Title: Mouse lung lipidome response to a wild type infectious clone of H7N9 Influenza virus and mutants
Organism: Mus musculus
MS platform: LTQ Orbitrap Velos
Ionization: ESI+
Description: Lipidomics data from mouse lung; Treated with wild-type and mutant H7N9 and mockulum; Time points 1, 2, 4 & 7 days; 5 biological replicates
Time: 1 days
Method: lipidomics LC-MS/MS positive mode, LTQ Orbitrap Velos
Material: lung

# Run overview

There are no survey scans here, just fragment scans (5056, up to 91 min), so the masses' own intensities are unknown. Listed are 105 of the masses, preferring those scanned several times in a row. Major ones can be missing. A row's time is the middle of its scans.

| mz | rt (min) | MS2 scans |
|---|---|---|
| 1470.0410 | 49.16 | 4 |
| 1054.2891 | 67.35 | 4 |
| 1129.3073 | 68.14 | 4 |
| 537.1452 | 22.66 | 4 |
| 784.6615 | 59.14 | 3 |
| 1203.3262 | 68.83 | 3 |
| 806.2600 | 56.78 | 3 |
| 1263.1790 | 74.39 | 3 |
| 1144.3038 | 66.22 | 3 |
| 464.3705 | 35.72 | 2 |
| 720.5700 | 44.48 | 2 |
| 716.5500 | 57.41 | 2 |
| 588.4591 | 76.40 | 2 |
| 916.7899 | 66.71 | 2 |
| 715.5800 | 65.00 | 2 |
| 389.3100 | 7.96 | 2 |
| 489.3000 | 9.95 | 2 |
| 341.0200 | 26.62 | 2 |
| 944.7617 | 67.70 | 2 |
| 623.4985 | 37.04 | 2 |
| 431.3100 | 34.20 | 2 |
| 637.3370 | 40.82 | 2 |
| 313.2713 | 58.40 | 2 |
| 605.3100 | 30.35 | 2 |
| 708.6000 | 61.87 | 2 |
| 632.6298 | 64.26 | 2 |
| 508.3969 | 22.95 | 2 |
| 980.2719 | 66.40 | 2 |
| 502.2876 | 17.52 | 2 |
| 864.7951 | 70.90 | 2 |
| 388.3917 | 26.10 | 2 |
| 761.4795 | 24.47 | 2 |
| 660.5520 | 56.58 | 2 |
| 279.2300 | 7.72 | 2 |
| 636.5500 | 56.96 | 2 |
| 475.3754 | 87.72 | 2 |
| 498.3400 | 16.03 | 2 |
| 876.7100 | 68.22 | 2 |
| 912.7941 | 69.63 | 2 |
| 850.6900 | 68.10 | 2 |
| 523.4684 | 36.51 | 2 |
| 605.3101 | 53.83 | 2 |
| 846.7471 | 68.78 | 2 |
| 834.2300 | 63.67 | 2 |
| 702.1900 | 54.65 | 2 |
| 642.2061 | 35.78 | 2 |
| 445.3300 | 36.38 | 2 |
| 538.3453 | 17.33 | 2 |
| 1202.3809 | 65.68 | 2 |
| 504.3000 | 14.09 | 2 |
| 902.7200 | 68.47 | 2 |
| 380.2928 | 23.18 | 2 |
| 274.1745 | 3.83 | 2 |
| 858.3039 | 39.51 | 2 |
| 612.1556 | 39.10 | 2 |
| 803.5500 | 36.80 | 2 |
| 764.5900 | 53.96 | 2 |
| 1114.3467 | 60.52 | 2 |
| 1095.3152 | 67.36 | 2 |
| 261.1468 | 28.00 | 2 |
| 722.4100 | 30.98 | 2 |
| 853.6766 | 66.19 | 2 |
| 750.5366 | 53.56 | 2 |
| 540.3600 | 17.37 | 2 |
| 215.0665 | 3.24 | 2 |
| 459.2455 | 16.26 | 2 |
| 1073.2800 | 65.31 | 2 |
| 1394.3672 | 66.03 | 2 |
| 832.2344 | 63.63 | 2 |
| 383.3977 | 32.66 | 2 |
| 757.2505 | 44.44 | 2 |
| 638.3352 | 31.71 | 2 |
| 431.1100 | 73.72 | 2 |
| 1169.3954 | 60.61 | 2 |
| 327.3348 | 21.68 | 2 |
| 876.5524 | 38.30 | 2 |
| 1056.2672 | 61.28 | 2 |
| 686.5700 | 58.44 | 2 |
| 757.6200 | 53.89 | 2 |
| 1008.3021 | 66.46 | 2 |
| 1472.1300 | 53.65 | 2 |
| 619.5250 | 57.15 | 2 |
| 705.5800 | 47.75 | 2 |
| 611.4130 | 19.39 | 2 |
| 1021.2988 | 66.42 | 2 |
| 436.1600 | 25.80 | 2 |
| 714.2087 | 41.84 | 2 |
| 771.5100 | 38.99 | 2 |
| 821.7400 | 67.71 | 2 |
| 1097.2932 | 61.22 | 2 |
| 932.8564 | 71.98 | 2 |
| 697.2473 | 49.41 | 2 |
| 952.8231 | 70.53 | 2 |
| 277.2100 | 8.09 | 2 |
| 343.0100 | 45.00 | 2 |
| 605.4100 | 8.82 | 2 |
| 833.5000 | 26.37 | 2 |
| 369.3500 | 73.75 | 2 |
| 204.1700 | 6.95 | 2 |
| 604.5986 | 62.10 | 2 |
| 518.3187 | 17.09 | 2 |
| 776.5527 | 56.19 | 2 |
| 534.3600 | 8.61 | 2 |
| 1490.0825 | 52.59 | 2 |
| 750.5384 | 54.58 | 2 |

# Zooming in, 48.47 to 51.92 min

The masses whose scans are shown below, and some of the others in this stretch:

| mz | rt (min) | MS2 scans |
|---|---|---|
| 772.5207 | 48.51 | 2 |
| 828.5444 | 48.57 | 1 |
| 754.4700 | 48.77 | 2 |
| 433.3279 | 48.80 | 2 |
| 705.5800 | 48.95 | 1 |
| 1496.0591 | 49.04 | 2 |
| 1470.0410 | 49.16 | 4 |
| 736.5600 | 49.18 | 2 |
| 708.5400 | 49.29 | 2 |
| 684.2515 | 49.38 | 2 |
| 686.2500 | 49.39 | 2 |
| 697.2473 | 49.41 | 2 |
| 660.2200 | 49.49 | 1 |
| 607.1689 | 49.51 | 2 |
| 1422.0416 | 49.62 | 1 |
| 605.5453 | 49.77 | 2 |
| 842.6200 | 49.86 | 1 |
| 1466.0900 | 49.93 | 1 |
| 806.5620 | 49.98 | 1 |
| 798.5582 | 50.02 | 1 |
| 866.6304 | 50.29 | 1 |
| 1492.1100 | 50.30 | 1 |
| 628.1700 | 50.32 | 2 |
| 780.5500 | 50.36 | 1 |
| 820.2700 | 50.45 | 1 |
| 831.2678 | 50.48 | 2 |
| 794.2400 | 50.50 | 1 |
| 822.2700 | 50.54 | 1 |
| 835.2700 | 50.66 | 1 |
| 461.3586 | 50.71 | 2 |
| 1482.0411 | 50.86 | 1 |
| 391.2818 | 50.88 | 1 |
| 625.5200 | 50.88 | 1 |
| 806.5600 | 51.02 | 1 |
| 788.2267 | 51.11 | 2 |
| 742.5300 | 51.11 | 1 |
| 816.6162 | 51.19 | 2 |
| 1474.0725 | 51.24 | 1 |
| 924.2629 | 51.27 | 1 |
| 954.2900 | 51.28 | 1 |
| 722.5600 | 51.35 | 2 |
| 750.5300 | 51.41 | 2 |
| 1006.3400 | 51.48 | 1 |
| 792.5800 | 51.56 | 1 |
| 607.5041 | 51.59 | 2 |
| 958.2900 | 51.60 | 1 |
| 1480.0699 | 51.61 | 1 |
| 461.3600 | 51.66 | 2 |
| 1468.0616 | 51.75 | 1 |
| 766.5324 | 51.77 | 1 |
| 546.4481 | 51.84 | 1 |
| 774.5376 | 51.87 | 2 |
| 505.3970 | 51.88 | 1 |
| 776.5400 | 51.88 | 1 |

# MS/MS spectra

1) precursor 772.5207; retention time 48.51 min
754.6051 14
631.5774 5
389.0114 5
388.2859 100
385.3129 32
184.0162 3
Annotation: The ion is C45H75NO7P+. Estimated probability 0.97. Likely class: Glycerophospholipids. A better scan would help confirm this.

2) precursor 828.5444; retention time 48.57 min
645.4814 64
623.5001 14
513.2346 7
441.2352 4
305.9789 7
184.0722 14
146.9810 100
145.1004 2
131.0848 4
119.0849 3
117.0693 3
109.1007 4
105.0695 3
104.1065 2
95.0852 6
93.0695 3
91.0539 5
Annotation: [M+Na]+ of PC 38:6, C46H80NO8P. Estimated probability 0.92.
Peak formulas, by exact mass:
- 91.0539 C7H7+
- 95.0852 C7H11+
- 146.9810 C2H5NaO4P+
- 441.2352 C21H39NaO6P+
- 513.2346 C27H39NaO6P+

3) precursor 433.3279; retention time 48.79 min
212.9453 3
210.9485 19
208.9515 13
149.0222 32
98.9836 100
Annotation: Best ion formula, uncertain: C27H45O4+. A better scan would help confirm this. Some main peaks are unassigned, so the spectrum may be mixed.

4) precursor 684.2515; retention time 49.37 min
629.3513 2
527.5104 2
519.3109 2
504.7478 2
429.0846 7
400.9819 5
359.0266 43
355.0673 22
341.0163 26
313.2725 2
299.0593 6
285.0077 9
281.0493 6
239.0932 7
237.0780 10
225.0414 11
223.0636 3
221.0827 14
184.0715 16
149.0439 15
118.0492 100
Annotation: Likely siloxane background ion. Estimated probability 0.95.

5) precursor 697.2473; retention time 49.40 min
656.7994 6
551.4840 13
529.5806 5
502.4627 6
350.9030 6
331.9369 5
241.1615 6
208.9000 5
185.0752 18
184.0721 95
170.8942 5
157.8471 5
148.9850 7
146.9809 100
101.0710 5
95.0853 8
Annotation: Fragments with one fitting formula: 101.0710 C4H9N2O+, 95.0853 C7H11+.

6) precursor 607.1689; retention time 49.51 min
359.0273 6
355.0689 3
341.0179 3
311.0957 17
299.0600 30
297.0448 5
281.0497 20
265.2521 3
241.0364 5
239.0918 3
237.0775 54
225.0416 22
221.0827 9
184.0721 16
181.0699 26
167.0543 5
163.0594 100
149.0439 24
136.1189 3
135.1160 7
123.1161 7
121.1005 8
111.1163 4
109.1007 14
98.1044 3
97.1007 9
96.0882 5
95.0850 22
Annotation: Fragments with one fitting formula: 135.1160 C10H15+, 123.1161 C9H15+, 121.1005 C9H13+, 109.1007 C8H13+, 97.1007 C7H13+, 95.0850 C7H11+.

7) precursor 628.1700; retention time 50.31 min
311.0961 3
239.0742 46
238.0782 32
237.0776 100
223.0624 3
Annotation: Candidate ion formulas, none certain: C33H30N3O8S+, score 0.12.

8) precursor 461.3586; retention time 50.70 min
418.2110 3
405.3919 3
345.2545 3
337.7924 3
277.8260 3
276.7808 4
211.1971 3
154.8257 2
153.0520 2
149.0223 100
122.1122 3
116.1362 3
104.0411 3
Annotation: Ion C29H49O4+, likely [M+H]+ of C29H48O4; structure open. Estimated probability 0.86. Likely class: Benzene and substituted derivatives. A better scan would help confirm this.
Candidates for C29H48O4 [M+H]+, with the chance of each:
- 0.13 1-O-decyl 2-O-undecyl benzene-1,2-dicarboxylate, CCCCCCCCCCCOC(=O)c1ccccc1C(=O)OCCCCCCCCCC
- 0.08 2-henicosoxycarbonylbenzoic acid, CCCCCCCCCCCCCCCCCCCCCOC(=O)c1ccccc1C(=O)O
- 0.79 something else
Peak formulas, by exact mass:
- 149.0223 C8H5O3+

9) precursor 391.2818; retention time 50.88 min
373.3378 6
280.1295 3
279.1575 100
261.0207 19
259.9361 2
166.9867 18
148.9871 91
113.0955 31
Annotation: The ion is C24H39O4+. Estimated probability 0.92. Likely class: Benzene and substituted derivatives.
Candidates for C24H38O4 [M+H]+, with the chance of each:
- 0.10 Bis(2-ethylhexyl) terephthalate, CCCCC(CC)COC(=O)c1ccc(C(=O)OCC(CC)CCCC)cc1
- 0.05 bis(2-ethylhexyl) benzene-1,3-dicarboxylate, CCCCC(CC)COC(=O)c1cccc(C(=O)OCC(CC)CCCC)c1
- 0.85 something else
Peak formulas, by exact mass:
- 113.0955 C7H13O+
- 279.1575 C16H23O4+

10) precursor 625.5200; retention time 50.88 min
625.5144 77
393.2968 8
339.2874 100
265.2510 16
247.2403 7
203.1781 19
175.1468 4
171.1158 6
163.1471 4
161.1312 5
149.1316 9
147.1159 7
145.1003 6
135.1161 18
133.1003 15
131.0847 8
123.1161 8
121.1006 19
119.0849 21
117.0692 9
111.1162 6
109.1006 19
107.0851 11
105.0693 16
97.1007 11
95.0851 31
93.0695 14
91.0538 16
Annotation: Fragments with one fitting formula: 171.1158 C13H15+, 149.1316 C11H17+, 147.1159 C11H15+, 145.1003 C11H13+, 135.1161 C10H15+, 133.1003 C10H13+, 131.0847 C10H11+, 123.1161 C9H15+, 121.1006 C9H13+, 119.0849 C9H11+, 117.0692 C9H9+, 111.1162 C8H15+, 109.1006 C8H13+, 107.0851 C8H11+, 105.0693 C8H9+, 97.1007 C7H13+, 95.0851 C7H11+, 93.0695 C7H9+, 91.0538 C7H7+.

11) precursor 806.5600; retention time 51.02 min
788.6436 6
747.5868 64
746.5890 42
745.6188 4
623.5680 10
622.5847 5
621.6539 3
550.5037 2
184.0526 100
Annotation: Best ion formula, uncertain: C46H81NO8P+. A better scan would help confirm this.

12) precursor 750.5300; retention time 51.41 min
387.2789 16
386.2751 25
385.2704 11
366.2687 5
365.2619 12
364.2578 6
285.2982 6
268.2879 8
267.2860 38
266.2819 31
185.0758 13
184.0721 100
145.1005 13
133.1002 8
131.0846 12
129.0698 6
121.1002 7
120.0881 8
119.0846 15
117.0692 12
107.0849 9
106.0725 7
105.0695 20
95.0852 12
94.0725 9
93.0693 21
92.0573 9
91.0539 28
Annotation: Fragments with one fitting formula: 145.1005 C11H13+, 133.1002 C10H13+, 131.0846 C10H11+, 129.0698 C10H9+, 121.1002 C9H13+, 119.0846 C9H11+, 117.0692 C9H9+, 107.0849 C8H11+, 105.0695 C8H9+, 95.0852 C7H11+, 93.0693 C7H9+, 91.0539 C7H7+.

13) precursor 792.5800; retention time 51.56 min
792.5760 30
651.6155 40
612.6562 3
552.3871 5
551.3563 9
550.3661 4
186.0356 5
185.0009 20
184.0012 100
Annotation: Best ion formula, uncertain: C46H83NO7P+. A better scan would help confirm this. Estimated probability 0.52.

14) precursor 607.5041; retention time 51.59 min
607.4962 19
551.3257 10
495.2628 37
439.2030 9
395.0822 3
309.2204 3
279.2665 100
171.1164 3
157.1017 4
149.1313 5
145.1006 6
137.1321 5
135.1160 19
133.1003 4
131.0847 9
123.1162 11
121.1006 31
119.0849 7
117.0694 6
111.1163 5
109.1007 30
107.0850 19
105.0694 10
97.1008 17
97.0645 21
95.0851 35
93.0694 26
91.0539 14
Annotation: Best ion formula, uncertain: C41H67O3+.
Peak formulas, by exact mass:
- 91.0539 C7H7+
- 93.0694 C7H9+
- 95.0851 C7H11+
- 97.0645 C6H9O+
- 97.1008 C7H13+
- 105.0694 C8H9+
- 107.0850 C8H11+
- 109.1007 C8H13+
- 111.1163 C8H15+
- 117.0694 C9H9+
- 119.0849 C9H11+
- 121.1006 C9H13+
- 123.1162 C9H15+
- 131.0847 C10H11+
- 133.1003 C10H13+
- 135.1160 C10H15+
- 137.1321 C10H17+
- 145.1006 C11H13+
- 149.1313 C11H17+
- 279.2665 C19H35O+

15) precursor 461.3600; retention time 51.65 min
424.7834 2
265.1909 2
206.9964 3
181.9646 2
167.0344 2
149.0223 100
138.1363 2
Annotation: Best ion formula, uncertain: C29H49O4+. Estimated probability 0.66.
Candidates for C29H48O4 [M+H]+, with the chance of each:
- 0.16 1-O-decyl 2-O-undecyl benzene-1,2-dicarboxylate, CCCCCCCCCCCOC(=O)c1ccccc1C(=O)OCCCCCCCCCC
- 0.06 1-O-decyl 2-O-(9-methyldecyl) benzene-1,2-dicarboxylate, CCCCCCCCCCOC(=O)c1ccccc1C(=O)OCCCCCCCCC(C)C
- 0.04 1-O-hexadecyl 2-O-(3-methylbutyl) benzene-1,2-dicarboxylate, CCCCCCCCCCCCCCCCOC(=O)c1ccccc1C(=O)OCCC(C)C
- 0.04 2-O-heptan-2-yl 1-O-tetradecyl benzene-1,2-dicarboxylate, CCCCCCCCCCCCCCOC(=O)c1ccccc1C(=O)OC(C)CCCCC
- 0.03 1-O-octyl 2-O-tridecyl benzene-1,2-dicarboxylate, CCCCCCCCCCCCCOC(=O)c1ccccc1C(=O)OCCCCCCCC
- 0.67 something else
Peak formulas, by exact mass:
- 149.0223 C8H5O3+

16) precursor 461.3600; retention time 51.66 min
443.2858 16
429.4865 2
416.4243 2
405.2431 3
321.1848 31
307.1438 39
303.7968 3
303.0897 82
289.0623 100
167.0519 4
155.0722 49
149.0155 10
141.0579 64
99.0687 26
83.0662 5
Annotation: Best ion formula, uncertain: C29H49O4+. A better scan would help confirm this. Some main peaks are unassigned, so the spectrum may be mixed.

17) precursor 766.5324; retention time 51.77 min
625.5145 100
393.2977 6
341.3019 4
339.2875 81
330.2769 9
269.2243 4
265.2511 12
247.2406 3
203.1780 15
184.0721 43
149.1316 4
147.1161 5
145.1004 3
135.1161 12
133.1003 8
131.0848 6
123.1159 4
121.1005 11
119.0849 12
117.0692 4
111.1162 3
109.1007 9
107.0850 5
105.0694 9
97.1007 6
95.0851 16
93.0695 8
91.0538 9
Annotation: The ion is C43H77NO8P+. Estimated probability 0.99. Likely class: Glycerophospholipids.
Peak formulas, by exact mass:
- 91.0538 C7H7+
- 93.0695 C7H9+
- 95.0851 C7H11+
- 97.1007 C7H13+
- 105.0694 C8H9+
- 107.0850 C8H11+
- 109.1007 C8H13+
- 117.0692 C9H9+
- 119.0849 C9H11+
- 121.1005 C9H13+
- 123.1159 C9H15+
- 131.0848 C10H11+
- 133.1003 C10H13+
- 135.1161 C10H15+
- 147.1161 C11H15+
- 184.0721 C5H15NO4P+
- 203.1780 C15H23+
- 265.2511 C18H33O+
- 330.2769 C22H36NO+
- 339.2875 C21H39O3+
- 341.3019 C21H41O3+
- 393.2977 C24H41O4+

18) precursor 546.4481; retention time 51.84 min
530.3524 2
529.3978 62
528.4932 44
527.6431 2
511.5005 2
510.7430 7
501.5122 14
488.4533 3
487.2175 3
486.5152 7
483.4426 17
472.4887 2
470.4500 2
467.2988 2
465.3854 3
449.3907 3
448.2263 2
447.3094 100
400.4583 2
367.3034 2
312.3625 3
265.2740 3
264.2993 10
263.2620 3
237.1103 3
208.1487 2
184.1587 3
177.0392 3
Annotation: The ion is C34H60NO4+. A better scan would help confirm this. Some main peaks are unassigned, so the spectrum may be mixed.

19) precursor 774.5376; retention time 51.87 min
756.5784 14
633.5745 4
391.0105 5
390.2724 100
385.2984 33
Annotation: The ion is C45H77NO7P+. A better scan would help confirm this. Some main peaks are unassigned, so the spectrum may be mixed.

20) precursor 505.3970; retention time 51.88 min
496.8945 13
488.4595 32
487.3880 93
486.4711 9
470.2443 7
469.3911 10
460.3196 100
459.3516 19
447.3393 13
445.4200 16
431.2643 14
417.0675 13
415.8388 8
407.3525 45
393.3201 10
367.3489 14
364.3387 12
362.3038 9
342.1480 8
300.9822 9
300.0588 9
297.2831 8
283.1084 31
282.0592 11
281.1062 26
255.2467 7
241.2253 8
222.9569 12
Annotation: Likely siloxane background ion. A better scan would help confirm this. Estimated probability 0.93.

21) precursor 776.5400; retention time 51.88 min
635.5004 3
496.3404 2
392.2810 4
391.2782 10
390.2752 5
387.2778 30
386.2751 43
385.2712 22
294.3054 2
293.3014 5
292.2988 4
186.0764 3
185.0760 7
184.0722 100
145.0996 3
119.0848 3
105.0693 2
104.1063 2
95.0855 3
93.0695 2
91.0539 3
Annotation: Best ion formula, uncertain: C45H77NO7P+. What was isolated is the M+2 isotope of that ion. Estimated probability 0.73.

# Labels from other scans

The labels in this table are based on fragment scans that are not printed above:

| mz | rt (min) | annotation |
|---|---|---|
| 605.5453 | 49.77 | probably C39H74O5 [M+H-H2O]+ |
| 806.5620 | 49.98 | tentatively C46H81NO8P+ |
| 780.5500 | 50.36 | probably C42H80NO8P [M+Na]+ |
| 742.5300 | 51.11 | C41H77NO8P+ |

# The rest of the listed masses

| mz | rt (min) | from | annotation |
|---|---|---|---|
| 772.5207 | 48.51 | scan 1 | probably C45H75NO7P+ |
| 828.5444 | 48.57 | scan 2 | PC 38:6, C46H80NO8P [M+Na]+ |
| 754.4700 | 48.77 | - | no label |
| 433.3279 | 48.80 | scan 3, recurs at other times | tentatively C27H45O4+ (the spectrum may be mixed) (perhaps background, or a peak's tail) |
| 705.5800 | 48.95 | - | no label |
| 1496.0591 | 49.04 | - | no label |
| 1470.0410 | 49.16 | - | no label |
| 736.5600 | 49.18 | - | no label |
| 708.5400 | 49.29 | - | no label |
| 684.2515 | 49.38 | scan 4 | probably a siloxane background ion |
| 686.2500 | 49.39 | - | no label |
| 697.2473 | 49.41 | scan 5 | no label |
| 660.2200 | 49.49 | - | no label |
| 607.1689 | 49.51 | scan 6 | no label |
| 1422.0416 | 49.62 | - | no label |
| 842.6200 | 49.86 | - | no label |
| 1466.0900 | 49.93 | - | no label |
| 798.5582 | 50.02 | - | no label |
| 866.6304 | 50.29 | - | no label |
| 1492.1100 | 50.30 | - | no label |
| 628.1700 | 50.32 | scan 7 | no label |
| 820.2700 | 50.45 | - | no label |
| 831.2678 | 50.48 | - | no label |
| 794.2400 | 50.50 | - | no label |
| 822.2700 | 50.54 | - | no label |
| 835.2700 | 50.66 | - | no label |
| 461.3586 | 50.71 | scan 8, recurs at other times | probably C29H48O4 [M+H]+ (perhaps background, or a peak's tail) |
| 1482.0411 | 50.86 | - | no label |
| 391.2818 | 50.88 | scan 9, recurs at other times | C24H39O4+ (perhaps background, or a peak's tail) |
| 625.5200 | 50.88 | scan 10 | no label |
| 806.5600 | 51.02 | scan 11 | tentatively C46H81NO8P+ |
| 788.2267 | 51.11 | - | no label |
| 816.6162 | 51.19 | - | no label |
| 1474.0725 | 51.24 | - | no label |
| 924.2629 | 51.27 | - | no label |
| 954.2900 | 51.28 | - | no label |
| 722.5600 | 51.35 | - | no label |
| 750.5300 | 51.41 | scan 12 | no label |
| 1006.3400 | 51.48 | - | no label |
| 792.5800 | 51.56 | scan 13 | tentatively C46H83NO7P+ |
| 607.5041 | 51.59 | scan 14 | tentatively C41H67O3+ |
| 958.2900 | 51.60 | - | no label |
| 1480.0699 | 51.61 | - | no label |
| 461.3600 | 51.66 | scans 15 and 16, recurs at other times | tentatively C29H49O4+ (perhaps background, or a peak's tail) |
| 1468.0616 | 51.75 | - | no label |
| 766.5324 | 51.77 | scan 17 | C43H77NO8P+ |
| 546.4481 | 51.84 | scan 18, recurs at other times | probably C34H60NO4+ (the spectrum may be mixed) (perhaps background, or a peak's tail) |
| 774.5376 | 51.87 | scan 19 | probably C45H77NO7P+ (the spectrum may be mixed) |
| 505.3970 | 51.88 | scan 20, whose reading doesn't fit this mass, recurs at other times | no label (perhaps background, or a peak's tail) |
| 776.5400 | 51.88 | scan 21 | perhaps an isotope peak of C45H77NO7P+ |